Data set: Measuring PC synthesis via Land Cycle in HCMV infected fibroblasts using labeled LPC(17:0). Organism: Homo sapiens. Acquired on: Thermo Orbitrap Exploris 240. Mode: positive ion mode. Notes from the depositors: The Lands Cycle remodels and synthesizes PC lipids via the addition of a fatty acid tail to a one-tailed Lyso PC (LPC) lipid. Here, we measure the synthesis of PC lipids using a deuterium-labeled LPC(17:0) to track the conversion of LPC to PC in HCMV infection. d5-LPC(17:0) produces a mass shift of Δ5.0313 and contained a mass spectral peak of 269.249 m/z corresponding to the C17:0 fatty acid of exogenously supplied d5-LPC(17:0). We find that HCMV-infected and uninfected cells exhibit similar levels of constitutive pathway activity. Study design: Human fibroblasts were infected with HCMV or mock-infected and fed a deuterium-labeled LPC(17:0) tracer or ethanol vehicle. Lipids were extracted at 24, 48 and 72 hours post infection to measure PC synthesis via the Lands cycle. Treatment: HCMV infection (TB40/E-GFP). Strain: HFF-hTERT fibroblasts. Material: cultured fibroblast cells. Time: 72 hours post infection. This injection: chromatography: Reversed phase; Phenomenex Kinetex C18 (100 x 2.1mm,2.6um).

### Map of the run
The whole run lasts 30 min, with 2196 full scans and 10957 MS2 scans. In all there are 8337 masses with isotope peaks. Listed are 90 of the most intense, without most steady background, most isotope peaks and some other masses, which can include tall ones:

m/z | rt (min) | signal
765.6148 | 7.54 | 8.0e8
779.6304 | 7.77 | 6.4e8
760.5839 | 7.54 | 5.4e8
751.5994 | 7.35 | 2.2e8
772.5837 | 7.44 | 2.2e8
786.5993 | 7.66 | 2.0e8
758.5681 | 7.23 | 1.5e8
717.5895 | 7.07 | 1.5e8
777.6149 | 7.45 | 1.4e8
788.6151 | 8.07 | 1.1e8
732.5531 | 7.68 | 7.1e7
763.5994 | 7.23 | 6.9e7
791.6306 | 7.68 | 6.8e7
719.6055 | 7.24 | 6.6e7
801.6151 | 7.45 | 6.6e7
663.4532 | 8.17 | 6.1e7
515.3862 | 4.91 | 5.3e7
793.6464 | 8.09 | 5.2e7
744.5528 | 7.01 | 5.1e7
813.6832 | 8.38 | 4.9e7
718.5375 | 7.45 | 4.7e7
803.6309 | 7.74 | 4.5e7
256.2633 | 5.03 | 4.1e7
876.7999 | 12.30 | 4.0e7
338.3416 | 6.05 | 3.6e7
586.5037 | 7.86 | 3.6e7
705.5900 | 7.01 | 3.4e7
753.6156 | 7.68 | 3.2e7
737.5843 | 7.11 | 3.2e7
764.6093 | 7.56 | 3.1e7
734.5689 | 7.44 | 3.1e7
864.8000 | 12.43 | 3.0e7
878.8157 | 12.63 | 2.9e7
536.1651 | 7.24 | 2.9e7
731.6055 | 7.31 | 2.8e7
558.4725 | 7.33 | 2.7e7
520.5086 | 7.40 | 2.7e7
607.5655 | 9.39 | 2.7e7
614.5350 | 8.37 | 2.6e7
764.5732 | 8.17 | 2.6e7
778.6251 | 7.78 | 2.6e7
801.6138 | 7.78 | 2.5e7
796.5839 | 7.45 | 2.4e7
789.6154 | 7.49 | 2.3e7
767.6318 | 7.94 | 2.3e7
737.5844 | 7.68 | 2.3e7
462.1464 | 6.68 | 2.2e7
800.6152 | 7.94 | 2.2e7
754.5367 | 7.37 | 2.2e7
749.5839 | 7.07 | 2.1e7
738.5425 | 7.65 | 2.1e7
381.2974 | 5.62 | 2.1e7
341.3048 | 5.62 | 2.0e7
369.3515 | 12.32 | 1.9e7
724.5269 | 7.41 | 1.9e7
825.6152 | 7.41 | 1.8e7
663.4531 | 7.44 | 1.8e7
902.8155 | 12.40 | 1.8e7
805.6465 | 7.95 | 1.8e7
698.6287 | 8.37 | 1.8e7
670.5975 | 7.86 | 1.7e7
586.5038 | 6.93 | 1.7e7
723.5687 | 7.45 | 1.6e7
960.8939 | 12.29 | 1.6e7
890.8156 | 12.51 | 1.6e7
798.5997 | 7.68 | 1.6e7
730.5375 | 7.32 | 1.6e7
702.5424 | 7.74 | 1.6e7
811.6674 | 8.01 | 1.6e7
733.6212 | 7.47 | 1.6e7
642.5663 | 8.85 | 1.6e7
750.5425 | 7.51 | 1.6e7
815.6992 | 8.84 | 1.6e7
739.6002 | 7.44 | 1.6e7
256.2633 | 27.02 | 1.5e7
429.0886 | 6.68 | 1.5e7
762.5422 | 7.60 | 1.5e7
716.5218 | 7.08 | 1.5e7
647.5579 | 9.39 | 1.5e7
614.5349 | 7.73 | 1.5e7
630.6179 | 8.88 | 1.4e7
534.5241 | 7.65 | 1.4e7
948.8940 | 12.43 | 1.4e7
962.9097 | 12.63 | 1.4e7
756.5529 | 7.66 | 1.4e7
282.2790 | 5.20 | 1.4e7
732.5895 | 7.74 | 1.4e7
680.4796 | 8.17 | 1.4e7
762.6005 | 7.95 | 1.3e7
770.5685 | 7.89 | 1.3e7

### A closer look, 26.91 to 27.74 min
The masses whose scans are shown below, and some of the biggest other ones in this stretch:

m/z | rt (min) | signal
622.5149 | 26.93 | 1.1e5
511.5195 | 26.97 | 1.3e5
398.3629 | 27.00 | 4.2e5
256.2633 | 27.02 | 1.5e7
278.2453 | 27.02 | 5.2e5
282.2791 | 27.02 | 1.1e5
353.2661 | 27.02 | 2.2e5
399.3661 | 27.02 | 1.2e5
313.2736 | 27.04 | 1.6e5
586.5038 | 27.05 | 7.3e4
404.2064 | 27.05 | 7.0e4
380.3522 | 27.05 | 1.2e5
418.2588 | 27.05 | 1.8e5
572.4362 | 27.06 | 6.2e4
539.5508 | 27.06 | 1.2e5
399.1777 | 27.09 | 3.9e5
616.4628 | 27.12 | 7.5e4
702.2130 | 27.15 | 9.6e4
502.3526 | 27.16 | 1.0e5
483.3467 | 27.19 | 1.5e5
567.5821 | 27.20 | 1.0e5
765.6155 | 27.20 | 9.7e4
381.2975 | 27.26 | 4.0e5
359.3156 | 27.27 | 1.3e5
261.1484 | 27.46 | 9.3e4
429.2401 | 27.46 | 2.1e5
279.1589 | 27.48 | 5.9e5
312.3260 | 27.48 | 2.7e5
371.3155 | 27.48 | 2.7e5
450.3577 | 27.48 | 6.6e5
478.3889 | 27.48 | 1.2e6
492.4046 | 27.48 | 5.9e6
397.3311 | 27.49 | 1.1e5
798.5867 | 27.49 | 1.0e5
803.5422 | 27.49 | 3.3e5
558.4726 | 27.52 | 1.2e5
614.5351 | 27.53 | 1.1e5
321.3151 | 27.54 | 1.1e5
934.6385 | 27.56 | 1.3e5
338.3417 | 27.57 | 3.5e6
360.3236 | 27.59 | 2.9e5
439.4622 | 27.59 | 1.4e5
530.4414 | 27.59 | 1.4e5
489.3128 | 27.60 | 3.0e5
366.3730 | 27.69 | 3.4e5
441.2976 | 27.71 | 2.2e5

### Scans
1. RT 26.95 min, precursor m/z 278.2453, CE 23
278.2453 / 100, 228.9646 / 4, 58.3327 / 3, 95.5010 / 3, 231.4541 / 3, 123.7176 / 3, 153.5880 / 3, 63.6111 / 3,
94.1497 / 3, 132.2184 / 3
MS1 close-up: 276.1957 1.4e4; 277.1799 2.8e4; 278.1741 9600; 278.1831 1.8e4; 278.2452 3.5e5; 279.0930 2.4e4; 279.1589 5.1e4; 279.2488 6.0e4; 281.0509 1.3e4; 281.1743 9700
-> Ion formula probably C16H33NNaO+. Another ion of the same compound would help confirm this.

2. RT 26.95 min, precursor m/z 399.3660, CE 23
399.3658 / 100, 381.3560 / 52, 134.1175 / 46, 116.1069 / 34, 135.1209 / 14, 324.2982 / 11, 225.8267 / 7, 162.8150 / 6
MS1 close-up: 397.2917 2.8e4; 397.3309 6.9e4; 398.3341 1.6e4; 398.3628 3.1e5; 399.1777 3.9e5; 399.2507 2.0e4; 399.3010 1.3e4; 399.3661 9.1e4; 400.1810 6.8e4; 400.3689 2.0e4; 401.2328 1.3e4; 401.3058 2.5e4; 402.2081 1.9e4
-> Ion formula C24H48NO3+; adduct and structure open. The selected precursor is its M+1 isotope peak. The spectrum may be mixed.

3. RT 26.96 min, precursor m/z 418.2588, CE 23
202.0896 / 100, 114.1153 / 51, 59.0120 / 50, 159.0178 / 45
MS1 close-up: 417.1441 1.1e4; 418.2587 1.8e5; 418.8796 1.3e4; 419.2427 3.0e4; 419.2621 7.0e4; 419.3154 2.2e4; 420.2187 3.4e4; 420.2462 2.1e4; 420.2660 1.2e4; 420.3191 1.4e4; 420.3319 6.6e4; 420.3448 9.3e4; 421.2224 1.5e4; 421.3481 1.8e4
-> Ion formula probably C24H36NO5+. A better scan would help confirm this.

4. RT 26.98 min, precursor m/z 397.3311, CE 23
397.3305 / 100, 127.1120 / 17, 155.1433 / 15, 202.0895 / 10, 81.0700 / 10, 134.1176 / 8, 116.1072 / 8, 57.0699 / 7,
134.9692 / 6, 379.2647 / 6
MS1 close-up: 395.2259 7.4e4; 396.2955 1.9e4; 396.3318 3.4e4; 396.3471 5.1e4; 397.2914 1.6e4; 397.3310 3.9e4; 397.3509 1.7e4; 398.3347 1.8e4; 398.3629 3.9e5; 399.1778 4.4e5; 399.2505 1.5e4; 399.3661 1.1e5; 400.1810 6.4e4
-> Ion formula C24H45O4+; adduct and structure open. A better scan would help confirm this.

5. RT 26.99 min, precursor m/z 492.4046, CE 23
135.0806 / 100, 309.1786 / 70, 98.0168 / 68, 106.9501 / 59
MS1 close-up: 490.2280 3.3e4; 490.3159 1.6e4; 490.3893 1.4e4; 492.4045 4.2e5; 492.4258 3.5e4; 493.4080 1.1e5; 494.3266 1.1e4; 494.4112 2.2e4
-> Ion formula probably C30H54NO4+. A better scan would help confirm this. Much of the strong signal is not assigned to this ion.

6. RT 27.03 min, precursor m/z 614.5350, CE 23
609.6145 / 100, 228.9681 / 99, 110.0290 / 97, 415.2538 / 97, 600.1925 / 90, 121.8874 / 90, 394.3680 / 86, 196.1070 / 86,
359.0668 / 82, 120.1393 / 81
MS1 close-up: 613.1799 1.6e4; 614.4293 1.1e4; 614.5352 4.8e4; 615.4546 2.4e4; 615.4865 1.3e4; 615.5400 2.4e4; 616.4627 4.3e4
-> Ion formula probably C36H72NO6+. A better scan would help confirm this. Much of the strong signal is not assigned to this ion.

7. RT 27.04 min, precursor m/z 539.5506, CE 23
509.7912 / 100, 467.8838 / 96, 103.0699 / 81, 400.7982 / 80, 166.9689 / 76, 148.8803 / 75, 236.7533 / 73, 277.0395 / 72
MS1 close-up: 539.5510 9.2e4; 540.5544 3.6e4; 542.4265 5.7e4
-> Likely inorganic or metal-containing ion. Estimated probability 0.65.

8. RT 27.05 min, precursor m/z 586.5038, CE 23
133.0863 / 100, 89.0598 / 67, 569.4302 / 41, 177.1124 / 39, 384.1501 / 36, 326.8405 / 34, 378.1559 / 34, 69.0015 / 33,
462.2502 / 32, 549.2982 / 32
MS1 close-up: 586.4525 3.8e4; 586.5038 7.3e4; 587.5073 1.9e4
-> Ion formula probably C34H68NO6+. A better scan would help confirm this. Much of the strong signal is not assigned to this ion.

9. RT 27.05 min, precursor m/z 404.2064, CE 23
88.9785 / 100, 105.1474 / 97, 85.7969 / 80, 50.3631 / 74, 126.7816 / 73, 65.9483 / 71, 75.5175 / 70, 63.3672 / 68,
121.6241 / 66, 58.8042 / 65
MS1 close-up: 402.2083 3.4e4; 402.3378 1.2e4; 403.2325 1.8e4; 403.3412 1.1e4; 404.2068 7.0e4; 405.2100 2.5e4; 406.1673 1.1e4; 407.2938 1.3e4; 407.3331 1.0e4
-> Ion formula probably C22H30NO6+. A better scan would help confirm this. Much of the strong signal is not assigned to this ion.

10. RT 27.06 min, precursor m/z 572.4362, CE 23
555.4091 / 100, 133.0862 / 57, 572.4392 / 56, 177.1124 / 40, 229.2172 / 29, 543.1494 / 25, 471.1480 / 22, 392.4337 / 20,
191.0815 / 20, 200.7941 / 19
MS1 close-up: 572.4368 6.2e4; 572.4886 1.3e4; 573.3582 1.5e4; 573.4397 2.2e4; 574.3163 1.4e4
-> Ion C28H62NO10+, likely [M+NH4]+ of C28H58O10; structure open. Estimated probability 0.79.
Possible structures for C28H58O10 [M+NH4]+ (probability): CCCCCCCCCCOCCOCCOCCOCCOCCOCCOCCOCCOCCO (46%); none of these (54%)
Annotated peaks: 133.0862: C6H13O3+; 177.1124: C8H17O4+; 555.4091: C28H59O10+ loss of NH3; 572.4392: precursor

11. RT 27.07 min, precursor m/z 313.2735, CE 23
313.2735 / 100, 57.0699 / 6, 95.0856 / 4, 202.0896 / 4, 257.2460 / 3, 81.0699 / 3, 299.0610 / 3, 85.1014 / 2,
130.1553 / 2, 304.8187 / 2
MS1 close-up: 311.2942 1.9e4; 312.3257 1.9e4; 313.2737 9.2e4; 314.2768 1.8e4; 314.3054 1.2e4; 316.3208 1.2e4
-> Ion formula probably C19H37O3+.

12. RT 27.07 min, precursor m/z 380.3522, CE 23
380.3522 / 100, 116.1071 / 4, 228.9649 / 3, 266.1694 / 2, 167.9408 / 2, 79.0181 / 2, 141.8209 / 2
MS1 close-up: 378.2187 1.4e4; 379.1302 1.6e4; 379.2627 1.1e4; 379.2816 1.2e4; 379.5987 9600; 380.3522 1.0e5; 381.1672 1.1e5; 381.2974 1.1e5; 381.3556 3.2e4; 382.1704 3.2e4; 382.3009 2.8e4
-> Ion formula probably C24H46NO2+. A better scan would help confirm this.

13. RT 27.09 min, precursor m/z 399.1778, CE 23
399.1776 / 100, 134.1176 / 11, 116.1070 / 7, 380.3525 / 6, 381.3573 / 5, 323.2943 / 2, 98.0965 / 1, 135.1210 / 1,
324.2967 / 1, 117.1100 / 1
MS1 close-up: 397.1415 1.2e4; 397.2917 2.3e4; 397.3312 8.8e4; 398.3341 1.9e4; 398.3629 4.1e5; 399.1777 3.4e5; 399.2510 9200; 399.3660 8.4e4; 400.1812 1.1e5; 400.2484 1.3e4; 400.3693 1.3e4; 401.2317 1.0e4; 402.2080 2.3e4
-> Formula: undetermined. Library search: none.

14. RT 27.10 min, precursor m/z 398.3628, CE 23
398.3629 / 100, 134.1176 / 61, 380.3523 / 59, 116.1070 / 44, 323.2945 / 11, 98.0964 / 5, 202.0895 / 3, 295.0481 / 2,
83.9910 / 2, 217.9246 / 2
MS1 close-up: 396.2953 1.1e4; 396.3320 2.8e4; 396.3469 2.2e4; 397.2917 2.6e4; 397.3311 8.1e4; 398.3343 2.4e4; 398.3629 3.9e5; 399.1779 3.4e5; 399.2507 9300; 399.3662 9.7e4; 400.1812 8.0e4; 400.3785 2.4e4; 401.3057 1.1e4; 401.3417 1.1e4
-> A weak lead: FA 18:1 amide of diisopropanolamine, C24H47NO3, [M+H]+. Estimated probability 0.62.
Annotated peaks: 98.0964: C6H12N+; 116.1070: C6H14NO+; 134.1176: C6H16NO2+; 323.2945: C21H39O2+ loss of C3H9NO; 380.3523: C24H46NO2+ loss of H2O; 398.3629: precursor

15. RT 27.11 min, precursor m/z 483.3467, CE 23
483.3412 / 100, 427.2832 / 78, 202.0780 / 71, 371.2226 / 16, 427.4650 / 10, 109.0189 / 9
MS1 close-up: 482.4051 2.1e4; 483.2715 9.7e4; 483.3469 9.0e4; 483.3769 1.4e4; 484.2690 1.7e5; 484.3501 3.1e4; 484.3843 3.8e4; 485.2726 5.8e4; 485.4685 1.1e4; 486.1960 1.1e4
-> Ion formula probably C31H47O4+. Estimated probability 0.55. The spectrum may be mixed.
Annotated peaks: 202.0780: C16H10+•; 371.2226: C23H31O4+; 427.2832: C27H39O4+ loss of C4H8; 483.3412: precursor

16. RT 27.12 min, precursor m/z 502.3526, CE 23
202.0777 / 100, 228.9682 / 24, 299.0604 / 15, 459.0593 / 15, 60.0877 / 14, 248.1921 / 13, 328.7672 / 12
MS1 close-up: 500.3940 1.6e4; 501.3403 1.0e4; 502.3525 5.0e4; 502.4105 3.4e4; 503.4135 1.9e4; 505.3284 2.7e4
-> Likely siloxane background ion. A better scan would help confirm this. Estimated probability 0.93.

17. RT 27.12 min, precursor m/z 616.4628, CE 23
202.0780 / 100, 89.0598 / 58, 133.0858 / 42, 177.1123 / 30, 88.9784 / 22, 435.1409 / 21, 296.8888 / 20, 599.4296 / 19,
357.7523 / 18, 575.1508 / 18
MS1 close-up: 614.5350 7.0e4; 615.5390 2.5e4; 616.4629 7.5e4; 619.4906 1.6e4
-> Ion formula probably C30H66NO11+.

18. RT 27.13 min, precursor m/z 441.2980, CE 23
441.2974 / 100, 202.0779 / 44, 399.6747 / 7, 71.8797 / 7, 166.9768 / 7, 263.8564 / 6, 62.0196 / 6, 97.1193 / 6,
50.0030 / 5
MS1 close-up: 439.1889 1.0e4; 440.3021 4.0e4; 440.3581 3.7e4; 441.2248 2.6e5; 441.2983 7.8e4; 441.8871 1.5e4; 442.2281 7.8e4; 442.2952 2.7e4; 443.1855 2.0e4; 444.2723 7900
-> Ion formula probably C26H42NaO4+. Another ion of the same compound would help confirm this. The spectrum may be mixed.

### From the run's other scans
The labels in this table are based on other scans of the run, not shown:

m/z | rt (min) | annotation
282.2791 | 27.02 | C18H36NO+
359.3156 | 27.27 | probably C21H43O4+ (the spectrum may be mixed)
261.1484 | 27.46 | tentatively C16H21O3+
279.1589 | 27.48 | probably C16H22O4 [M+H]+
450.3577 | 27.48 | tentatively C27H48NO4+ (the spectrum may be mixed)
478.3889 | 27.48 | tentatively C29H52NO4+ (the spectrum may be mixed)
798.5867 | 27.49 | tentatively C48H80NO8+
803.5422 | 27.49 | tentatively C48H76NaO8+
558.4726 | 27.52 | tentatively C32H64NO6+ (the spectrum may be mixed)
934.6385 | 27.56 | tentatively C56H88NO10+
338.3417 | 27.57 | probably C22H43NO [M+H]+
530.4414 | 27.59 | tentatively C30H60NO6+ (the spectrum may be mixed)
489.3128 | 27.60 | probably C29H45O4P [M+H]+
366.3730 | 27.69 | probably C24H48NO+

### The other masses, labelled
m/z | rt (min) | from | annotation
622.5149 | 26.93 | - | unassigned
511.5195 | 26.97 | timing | probably [2M+H]+ of the molecule that gives 278.2453 (tentatively C16H33NO)
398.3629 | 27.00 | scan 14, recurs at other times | tentatively FA 18:1 amide of diisopropanolamine, C24H47NO3 [M+H]+, usually a lab contaminant (perhaps background, or a peak's tail)
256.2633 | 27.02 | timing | probably [M+H]+ of the molecule that gives 278.2453 (tentatively C16H33NO)
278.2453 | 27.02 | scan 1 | tentatively C16H33NNaO+, which with 256.2633 and 511.5195 fits [M+Na]+ of C16H33NO
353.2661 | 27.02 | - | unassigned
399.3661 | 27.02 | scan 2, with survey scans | probably an isotope peak of 398.3629
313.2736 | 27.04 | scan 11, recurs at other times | tentatively C19H37O3+ (perhaps background, or a peak's tail)
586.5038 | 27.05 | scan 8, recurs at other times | tentatively C34H68NO6+ (the spectrum may be mixed) (perhaps background, or a peak's tail)
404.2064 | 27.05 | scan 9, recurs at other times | tentatively C22H30NO6+ (the spectrum may be mixed) (perhaps background, or a peak's tail)
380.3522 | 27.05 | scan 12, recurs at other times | tentatively C24H46NO2+ (perhaps background, or a peak's tail)
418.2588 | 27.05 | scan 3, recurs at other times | tentatively C24H36NO5+ (perhaps background, or a peak's tail)
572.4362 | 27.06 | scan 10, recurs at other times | probably C28H58O10 [M+NH4]+ (perhaps background, or a peak's tail)
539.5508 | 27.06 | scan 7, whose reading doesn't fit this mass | unassigned
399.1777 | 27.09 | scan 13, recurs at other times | unassigned (perhaps background, or a peak's tail)
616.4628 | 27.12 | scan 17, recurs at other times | tentatively C30H66NO11+ (perhaps background, or a peak's tail)
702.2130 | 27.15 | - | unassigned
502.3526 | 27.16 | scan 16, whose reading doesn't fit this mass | unassigned
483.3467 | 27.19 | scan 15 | tentatively C31H47O4+ (the spectrum may be mixed)
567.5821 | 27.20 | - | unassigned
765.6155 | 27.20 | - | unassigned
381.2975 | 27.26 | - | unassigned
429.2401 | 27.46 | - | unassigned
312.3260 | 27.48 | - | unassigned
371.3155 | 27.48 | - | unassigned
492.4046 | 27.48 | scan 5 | tentatively C30H54NO4+ (the spectrum may be mixed)
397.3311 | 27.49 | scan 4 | probably C24H45O4+
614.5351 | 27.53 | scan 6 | tentatively C36H72NO6+ (the spectrum may be mixed)
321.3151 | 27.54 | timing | probably [M+H-NH3]+ of the molecule that gives 338.3417 (C22H43NO)
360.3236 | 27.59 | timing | probably [M+Na]+ of the molecule that gives 338.3417 (C22H43NO)
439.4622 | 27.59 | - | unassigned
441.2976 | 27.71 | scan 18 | tentatively C26H42NaO4+ (the spectrum may be mixed)

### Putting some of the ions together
- At 27.02 min, 3 masses probably come from one molecule, C16H33NO: 278.2453 [M+Na]+, 256.2633 [M+H]+ and 511.5195 [2M+H]+.
- At 27.57 min, 3 masses probably come from one molecule, C22H43NO: 338.3417 [M+H]+, 360.3236 [M+Na]+ and 321.3151 [M+H-NH3]+.